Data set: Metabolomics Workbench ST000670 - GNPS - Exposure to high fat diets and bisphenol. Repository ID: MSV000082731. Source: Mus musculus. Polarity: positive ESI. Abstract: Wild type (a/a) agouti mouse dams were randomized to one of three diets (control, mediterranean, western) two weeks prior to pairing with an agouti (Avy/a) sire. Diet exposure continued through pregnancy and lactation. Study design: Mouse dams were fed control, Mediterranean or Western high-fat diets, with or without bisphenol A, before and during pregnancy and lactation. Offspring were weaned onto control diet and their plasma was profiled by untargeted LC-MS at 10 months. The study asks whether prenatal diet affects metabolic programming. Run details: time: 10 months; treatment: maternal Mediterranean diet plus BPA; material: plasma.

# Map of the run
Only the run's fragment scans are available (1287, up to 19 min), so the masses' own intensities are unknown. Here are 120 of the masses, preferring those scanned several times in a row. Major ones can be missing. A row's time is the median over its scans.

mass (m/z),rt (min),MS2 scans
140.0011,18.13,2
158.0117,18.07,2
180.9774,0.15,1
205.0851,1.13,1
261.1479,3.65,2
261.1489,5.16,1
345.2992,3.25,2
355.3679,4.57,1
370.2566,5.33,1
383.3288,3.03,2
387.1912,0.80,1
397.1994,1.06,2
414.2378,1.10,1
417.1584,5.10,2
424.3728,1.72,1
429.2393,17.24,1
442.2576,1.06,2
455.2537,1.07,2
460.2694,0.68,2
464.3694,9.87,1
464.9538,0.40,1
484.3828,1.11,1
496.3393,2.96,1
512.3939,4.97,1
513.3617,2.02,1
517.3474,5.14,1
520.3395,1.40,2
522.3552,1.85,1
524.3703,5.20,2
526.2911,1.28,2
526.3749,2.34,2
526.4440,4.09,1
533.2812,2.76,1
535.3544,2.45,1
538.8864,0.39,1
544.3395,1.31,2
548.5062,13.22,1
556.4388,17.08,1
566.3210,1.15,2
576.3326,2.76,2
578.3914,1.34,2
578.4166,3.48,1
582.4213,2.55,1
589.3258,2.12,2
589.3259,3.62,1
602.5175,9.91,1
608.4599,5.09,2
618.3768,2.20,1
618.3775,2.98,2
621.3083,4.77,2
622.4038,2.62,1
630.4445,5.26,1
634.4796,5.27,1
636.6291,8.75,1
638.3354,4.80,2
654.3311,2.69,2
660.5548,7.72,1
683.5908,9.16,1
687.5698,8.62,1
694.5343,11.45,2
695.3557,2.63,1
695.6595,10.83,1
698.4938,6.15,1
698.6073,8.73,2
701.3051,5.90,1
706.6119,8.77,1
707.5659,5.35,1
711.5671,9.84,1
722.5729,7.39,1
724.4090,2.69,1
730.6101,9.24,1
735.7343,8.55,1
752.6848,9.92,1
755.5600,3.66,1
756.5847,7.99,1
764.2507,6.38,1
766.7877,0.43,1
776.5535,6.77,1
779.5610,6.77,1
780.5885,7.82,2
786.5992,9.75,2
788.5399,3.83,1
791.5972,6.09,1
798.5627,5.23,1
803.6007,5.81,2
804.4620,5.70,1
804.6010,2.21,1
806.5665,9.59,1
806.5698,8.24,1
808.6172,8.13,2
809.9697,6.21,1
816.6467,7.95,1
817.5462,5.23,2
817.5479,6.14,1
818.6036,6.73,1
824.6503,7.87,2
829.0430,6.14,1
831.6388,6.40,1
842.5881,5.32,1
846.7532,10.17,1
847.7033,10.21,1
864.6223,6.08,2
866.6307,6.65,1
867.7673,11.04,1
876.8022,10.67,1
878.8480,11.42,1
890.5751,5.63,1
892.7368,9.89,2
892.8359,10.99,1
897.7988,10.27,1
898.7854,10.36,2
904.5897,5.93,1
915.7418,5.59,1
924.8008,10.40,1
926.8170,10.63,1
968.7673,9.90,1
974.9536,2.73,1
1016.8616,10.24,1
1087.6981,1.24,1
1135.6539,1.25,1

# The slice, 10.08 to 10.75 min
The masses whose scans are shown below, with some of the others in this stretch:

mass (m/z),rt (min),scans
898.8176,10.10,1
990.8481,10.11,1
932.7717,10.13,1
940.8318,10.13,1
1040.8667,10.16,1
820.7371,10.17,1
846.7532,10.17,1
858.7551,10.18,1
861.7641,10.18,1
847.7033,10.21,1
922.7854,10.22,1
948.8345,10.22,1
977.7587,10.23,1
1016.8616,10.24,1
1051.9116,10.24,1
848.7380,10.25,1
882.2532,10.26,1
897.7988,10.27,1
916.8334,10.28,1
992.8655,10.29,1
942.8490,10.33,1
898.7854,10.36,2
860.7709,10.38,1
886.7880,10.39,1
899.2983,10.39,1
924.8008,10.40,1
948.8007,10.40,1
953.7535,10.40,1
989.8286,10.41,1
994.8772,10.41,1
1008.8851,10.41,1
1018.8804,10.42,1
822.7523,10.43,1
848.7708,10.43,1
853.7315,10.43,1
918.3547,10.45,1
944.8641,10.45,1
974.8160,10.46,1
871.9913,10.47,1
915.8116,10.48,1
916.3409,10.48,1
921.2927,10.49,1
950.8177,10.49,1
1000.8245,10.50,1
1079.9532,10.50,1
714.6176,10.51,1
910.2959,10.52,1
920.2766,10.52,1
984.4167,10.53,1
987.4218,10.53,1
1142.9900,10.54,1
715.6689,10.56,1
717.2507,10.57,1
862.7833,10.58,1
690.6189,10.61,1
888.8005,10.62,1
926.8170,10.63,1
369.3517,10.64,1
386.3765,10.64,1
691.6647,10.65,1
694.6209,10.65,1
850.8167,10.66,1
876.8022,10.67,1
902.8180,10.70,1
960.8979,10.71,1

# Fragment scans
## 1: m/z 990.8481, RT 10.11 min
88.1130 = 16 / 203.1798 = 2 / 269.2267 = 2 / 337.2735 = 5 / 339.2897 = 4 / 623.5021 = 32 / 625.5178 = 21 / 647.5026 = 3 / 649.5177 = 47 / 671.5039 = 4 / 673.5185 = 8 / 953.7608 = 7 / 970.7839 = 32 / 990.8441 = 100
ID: Ion formula probably C64H112NO6+. Estimated probability 0.61.

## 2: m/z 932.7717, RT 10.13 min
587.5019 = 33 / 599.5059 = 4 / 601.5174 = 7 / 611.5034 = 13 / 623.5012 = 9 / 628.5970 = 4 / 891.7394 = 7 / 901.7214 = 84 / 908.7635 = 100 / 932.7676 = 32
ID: Ion formula probably C60H102NO6+. Estimated probability 0.83. Likely class: Glycerolipids.

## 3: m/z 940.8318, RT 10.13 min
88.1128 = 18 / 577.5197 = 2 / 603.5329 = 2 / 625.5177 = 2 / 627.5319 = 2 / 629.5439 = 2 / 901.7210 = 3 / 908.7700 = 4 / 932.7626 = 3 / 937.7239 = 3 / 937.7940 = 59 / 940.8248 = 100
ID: Ion formula probably C60H110NO6+. This scan alone may not settle the call.

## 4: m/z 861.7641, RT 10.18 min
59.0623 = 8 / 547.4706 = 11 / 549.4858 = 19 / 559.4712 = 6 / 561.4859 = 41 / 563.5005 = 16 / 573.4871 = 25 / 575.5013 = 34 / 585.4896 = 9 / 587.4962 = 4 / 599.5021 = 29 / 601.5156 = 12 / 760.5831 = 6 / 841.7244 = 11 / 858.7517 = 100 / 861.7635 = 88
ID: Composition C53H101N2O6+; not identified further. Another ion of the same compound would help confirm this. Estimated probability 0.97.

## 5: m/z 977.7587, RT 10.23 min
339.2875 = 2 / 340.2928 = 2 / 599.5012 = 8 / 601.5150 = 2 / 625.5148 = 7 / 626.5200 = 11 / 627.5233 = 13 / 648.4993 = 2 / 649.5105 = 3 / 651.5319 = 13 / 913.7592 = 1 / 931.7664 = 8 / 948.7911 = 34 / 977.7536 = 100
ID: Ion formula probably C65H101O6+.

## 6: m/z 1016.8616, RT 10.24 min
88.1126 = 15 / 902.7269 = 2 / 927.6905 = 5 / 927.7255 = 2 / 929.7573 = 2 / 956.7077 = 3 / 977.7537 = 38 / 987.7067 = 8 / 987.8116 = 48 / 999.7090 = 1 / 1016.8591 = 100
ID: Ion formula probably C66H114NO6+. This scan alone may not settle the call.

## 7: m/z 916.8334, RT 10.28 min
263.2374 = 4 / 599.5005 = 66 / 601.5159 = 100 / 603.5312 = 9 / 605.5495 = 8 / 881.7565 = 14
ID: Ion formula probably C58H110NO6+.

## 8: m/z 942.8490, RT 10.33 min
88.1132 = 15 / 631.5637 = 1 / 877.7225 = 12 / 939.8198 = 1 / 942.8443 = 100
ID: Ion formula probably C60H112NO6+.

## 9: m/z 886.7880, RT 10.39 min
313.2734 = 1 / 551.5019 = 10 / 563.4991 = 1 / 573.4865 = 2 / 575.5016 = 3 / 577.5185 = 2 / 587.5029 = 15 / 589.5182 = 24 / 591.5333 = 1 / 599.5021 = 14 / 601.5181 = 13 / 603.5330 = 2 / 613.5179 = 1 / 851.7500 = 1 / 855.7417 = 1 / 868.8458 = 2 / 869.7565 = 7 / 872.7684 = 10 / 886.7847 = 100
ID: Composition C56H104NO6+; not identified further. Estimated probability 1.00. Likely class: Glycerolipids.

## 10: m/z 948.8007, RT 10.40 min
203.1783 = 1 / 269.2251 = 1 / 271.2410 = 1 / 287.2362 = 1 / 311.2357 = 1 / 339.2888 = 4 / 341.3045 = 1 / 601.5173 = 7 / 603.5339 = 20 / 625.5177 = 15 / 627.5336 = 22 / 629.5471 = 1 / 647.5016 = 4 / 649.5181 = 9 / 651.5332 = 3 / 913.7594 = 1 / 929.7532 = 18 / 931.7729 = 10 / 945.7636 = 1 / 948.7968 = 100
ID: Lipid: TG 58:8 (C61H102O6, [M+NH4]+). Sum composition; the individual chains are not resolved.

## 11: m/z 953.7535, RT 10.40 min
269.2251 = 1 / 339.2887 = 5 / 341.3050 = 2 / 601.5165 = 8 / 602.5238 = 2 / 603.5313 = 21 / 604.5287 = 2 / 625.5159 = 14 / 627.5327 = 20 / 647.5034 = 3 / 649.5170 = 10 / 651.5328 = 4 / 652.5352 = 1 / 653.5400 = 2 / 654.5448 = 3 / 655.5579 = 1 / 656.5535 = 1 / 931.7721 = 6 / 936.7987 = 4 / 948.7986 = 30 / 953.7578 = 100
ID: Comes out with scan 10, and the two masses fit one molecule, C61H102O6, as [M+NH4]+ there and [M+Na]+ here. So this ion is probably C61H102NaO6+.

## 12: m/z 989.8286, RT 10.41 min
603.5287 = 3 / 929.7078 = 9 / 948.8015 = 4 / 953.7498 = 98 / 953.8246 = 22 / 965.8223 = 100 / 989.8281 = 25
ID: Composition C63H109N2O6+; not identified further. Another ion of the same compound would help confirm this.

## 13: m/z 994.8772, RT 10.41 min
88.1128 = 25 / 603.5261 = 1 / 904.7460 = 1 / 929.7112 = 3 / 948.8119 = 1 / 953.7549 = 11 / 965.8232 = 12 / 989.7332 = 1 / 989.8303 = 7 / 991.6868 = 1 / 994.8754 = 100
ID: Ion formula probably C64H116NO6+.

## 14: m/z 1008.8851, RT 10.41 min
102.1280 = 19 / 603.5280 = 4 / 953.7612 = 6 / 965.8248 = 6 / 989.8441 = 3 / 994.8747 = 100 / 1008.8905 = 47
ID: Ion formula probably C65H116NO6+. What was isolated is the M+2 isotope of that ion. Estimated probability 0.83.

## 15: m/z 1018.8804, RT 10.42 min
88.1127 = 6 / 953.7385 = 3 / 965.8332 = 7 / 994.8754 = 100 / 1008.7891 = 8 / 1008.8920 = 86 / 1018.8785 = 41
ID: Ion formula probably C66H116NO6+.

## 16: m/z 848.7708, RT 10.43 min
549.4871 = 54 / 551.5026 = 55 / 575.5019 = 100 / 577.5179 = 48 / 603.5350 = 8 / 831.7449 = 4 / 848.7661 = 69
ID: triacylglycerol; TG 50:2; C53H98O6; [M+NH4]+. Sum composition; the individual chains are not resolved.

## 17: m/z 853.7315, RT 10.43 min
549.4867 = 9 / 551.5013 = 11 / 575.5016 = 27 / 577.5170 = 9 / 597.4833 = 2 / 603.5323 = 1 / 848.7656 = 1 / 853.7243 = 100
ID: Elutes with scan 16, and the two masses fit one molecule, C53H98O6, as [M+NH4]+ there and [M+Na]+ here. That would make the ion C53H98NaO6+.

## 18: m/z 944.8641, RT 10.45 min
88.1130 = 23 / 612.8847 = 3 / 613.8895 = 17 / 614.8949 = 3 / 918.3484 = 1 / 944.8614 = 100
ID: Ion formula probably C60H114NO6+. This scan alone may not settle the call.

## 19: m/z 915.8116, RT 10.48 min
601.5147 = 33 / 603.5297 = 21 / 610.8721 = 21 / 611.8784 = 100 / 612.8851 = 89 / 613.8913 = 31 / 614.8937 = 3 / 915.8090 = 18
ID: Composition C57H107N2O6+; not identified further. Another ion of the same compound would help confirm this. Much of the strong signal is not assigned to this ion.

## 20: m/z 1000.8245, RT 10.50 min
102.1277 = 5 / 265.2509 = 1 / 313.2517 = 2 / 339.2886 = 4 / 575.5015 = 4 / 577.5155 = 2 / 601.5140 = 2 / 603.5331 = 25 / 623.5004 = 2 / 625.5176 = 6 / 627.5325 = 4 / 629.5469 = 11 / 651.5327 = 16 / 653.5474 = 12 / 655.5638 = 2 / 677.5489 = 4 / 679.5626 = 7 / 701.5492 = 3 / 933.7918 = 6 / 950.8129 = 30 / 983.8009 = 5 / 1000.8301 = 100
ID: Precursor loses NH3 to 983.8009. Composition C65H110NO6+; not identified further. Estimated probability 0.91. Likely class: Glycerolipids. This scan alone may not settle the call.

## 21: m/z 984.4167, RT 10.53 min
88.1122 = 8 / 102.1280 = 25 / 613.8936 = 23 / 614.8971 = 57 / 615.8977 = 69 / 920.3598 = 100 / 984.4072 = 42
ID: Small ions: 102.1280 C6H16N+, 88.1122 C5H14N+.

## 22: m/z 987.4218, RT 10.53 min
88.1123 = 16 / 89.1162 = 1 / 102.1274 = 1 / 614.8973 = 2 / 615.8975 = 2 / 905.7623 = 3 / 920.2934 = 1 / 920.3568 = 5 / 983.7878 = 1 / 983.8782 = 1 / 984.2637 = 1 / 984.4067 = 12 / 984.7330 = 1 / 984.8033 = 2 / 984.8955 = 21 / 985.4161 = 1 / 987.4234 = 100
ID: Small ions: 102.1274 C6H16N+, 88.1123 C5H14N+.

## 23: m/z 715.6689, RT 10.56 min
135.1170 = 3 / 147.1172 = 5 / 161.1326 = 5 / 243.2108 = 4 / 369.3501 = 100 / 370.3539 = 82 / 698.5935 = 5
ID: Small ions: 161.1326 C12H17+. Ranked ion formulas (unconfirmed): C46H87N2O3+ 0.21.

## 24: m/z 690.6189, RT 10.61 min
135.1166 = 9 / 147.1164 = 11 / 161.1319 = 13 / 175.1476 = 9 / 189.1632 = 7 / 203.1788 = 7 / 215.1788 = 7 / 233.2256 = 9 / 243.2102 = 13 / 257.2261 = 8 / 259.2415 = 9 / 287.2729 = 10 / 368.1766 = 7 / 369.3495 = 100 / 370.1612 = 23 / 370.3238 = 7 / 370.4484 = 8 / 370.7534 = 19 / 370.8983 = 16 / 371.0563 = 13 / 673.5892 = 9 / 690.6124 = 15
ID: Composition C47H80NO2+; not identified further. Estimated probability 0.99. Likely class: Steroids and steroid derivatives.

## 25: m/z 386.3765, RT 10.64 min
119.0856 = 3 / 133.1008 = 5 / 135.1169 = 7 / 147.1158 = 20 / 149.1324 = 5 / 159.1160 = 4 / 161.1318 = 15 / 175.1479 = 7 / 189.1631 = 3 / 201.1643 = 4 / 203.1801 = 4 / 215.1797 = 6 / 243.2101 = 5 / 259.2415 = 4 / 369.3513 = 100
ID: Composition C27H48N+; not identified further. Estimated probability 1.00. Likely class: Steroids and steroid derivatives.

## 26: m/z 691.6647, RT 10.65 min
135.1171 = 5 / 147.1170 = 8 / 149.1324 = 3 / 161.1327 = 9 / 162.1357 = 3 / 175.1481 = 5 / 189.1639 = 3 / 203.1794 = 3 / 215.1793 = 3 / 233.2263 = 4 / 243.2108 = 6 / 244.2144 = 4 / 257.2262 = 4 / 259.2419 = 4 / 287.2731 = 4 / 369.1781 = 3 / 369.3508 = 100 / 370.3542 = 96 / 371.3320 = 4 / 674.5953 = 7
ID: Small ions: 161.1327 C12H17+, 147.1170 C11H15+, 135.1171 C10H15+.

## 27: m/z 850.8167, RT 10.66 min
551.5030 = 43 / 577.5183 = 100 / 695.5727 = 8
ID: Ion formula probably C54H108NO5+.

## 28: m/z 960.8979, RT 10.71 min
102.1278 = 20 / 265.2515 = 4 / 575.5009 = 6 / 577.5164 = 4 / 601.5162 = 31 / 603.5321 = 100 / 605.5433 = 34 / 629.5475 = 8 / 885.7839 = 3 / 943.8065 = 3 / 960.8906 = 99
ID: Ion formula probably C61H118NO6+.

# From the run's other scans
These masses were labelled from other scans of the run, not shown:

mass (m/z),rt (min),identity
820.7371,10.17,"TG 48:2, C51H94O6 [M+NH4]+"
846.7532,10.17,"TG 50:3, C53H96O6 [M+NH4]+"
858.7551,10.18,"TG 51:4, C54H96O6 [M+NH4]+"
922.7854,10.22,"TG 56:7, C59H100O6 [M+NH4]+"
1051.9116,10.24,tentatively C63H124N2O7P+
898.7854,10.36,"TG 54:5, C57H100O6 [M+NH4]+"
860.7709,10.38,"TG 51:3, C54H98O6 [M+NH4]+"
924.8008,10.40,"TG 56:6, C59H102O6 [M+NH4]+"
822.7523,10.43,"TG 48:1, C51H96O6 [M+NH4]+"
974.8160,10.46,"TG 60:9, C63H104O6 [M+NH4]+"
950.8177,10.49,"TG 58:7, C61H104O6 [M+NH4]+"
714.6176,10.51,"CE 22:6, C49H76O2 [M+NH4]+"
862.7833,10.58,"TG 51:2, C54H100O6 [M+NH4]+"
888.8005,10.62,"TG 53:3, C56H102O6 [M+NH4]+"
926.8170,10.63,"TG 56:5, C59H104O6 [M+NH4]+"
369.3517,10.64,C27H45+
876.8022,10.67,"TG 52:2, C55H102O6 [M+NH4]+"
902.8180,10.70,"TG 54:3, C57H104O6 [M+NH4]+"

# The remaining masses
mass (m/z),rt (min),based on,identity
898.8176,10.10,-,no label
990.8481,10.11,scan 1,tentatively C64H112NO6+
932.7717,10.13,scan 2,tentatively C60H102NO6+
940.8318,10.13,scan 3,tentatively C60H110NO6+
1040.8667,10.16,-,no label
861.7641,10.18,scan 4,probably C53H101N2O6+
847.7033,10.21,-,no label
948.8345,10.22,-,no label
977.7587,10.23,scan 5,tentatively C65H101O6+
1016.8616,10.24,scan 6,tentatively C66H114NO6+
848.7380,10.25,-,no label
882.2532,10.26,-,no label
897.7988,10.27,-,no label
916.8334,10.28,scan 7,tentatively C58H110NO6+
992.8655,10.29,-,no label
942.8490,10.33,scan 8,tentatively C60H112NO6+
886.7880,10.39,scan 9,C56H104NO6+
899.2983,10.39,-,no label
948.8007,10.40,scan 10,"TG 58:8, C61H102O6 [M+NH4]+"
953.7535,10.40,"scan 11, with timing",probably [M+Na]+ of the molecule that gives 948.8007 (TG 58:8)
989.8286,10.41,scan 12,probably C63H109N2O6+
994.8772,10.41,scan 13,tentatively C64H116NO6+
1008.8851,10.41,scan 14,perhaps an isotope peak of C65H116NO6+
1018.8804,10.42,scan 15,tentatively C66H116NO6+
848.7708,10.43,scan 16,"TG 50:2, C53H98O6 [M+NH4]+"
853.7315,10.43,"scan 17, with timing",probably [M+Na]+ of the molecule that gives 848.7708 (TG 50:2)
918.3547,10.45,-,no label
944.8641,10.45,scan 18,tentatively C60H114NO6+
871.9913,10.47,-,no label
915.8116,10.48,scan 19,probably C57H107N2O6+ (the spectrum may be mixed)
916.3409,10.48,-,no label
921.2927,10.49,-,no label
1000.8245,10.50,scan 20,probably C65H110NO6+
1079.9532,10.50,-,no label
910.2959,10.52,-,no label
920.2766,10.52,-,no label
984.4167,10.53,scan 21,no label
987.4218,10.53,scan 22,no label
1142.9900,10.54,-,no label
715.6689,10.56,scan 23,no label
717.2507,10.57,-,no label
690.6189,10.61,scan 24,C47H80NO2+
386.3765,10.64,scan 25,C27H48N+
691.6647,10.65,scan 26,no label
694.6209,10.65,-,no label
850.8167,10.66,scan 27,tentatively C54H108NO5+
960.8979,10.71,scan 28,tentatively C61H118NO6+

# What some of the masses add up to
- At 10.40 min, 2 masses probably come from one molecule, TG 58:8 (C61H102O6): 948.8007 [M+NH4]+ and 953.7535 [M+Na]+.
- At 10.43 min, 2 masses probably come from one molecule, TG 50:2 (C53H98O6): 848.7708 [M+NH4]+ and 853.7315 [M+Na]+.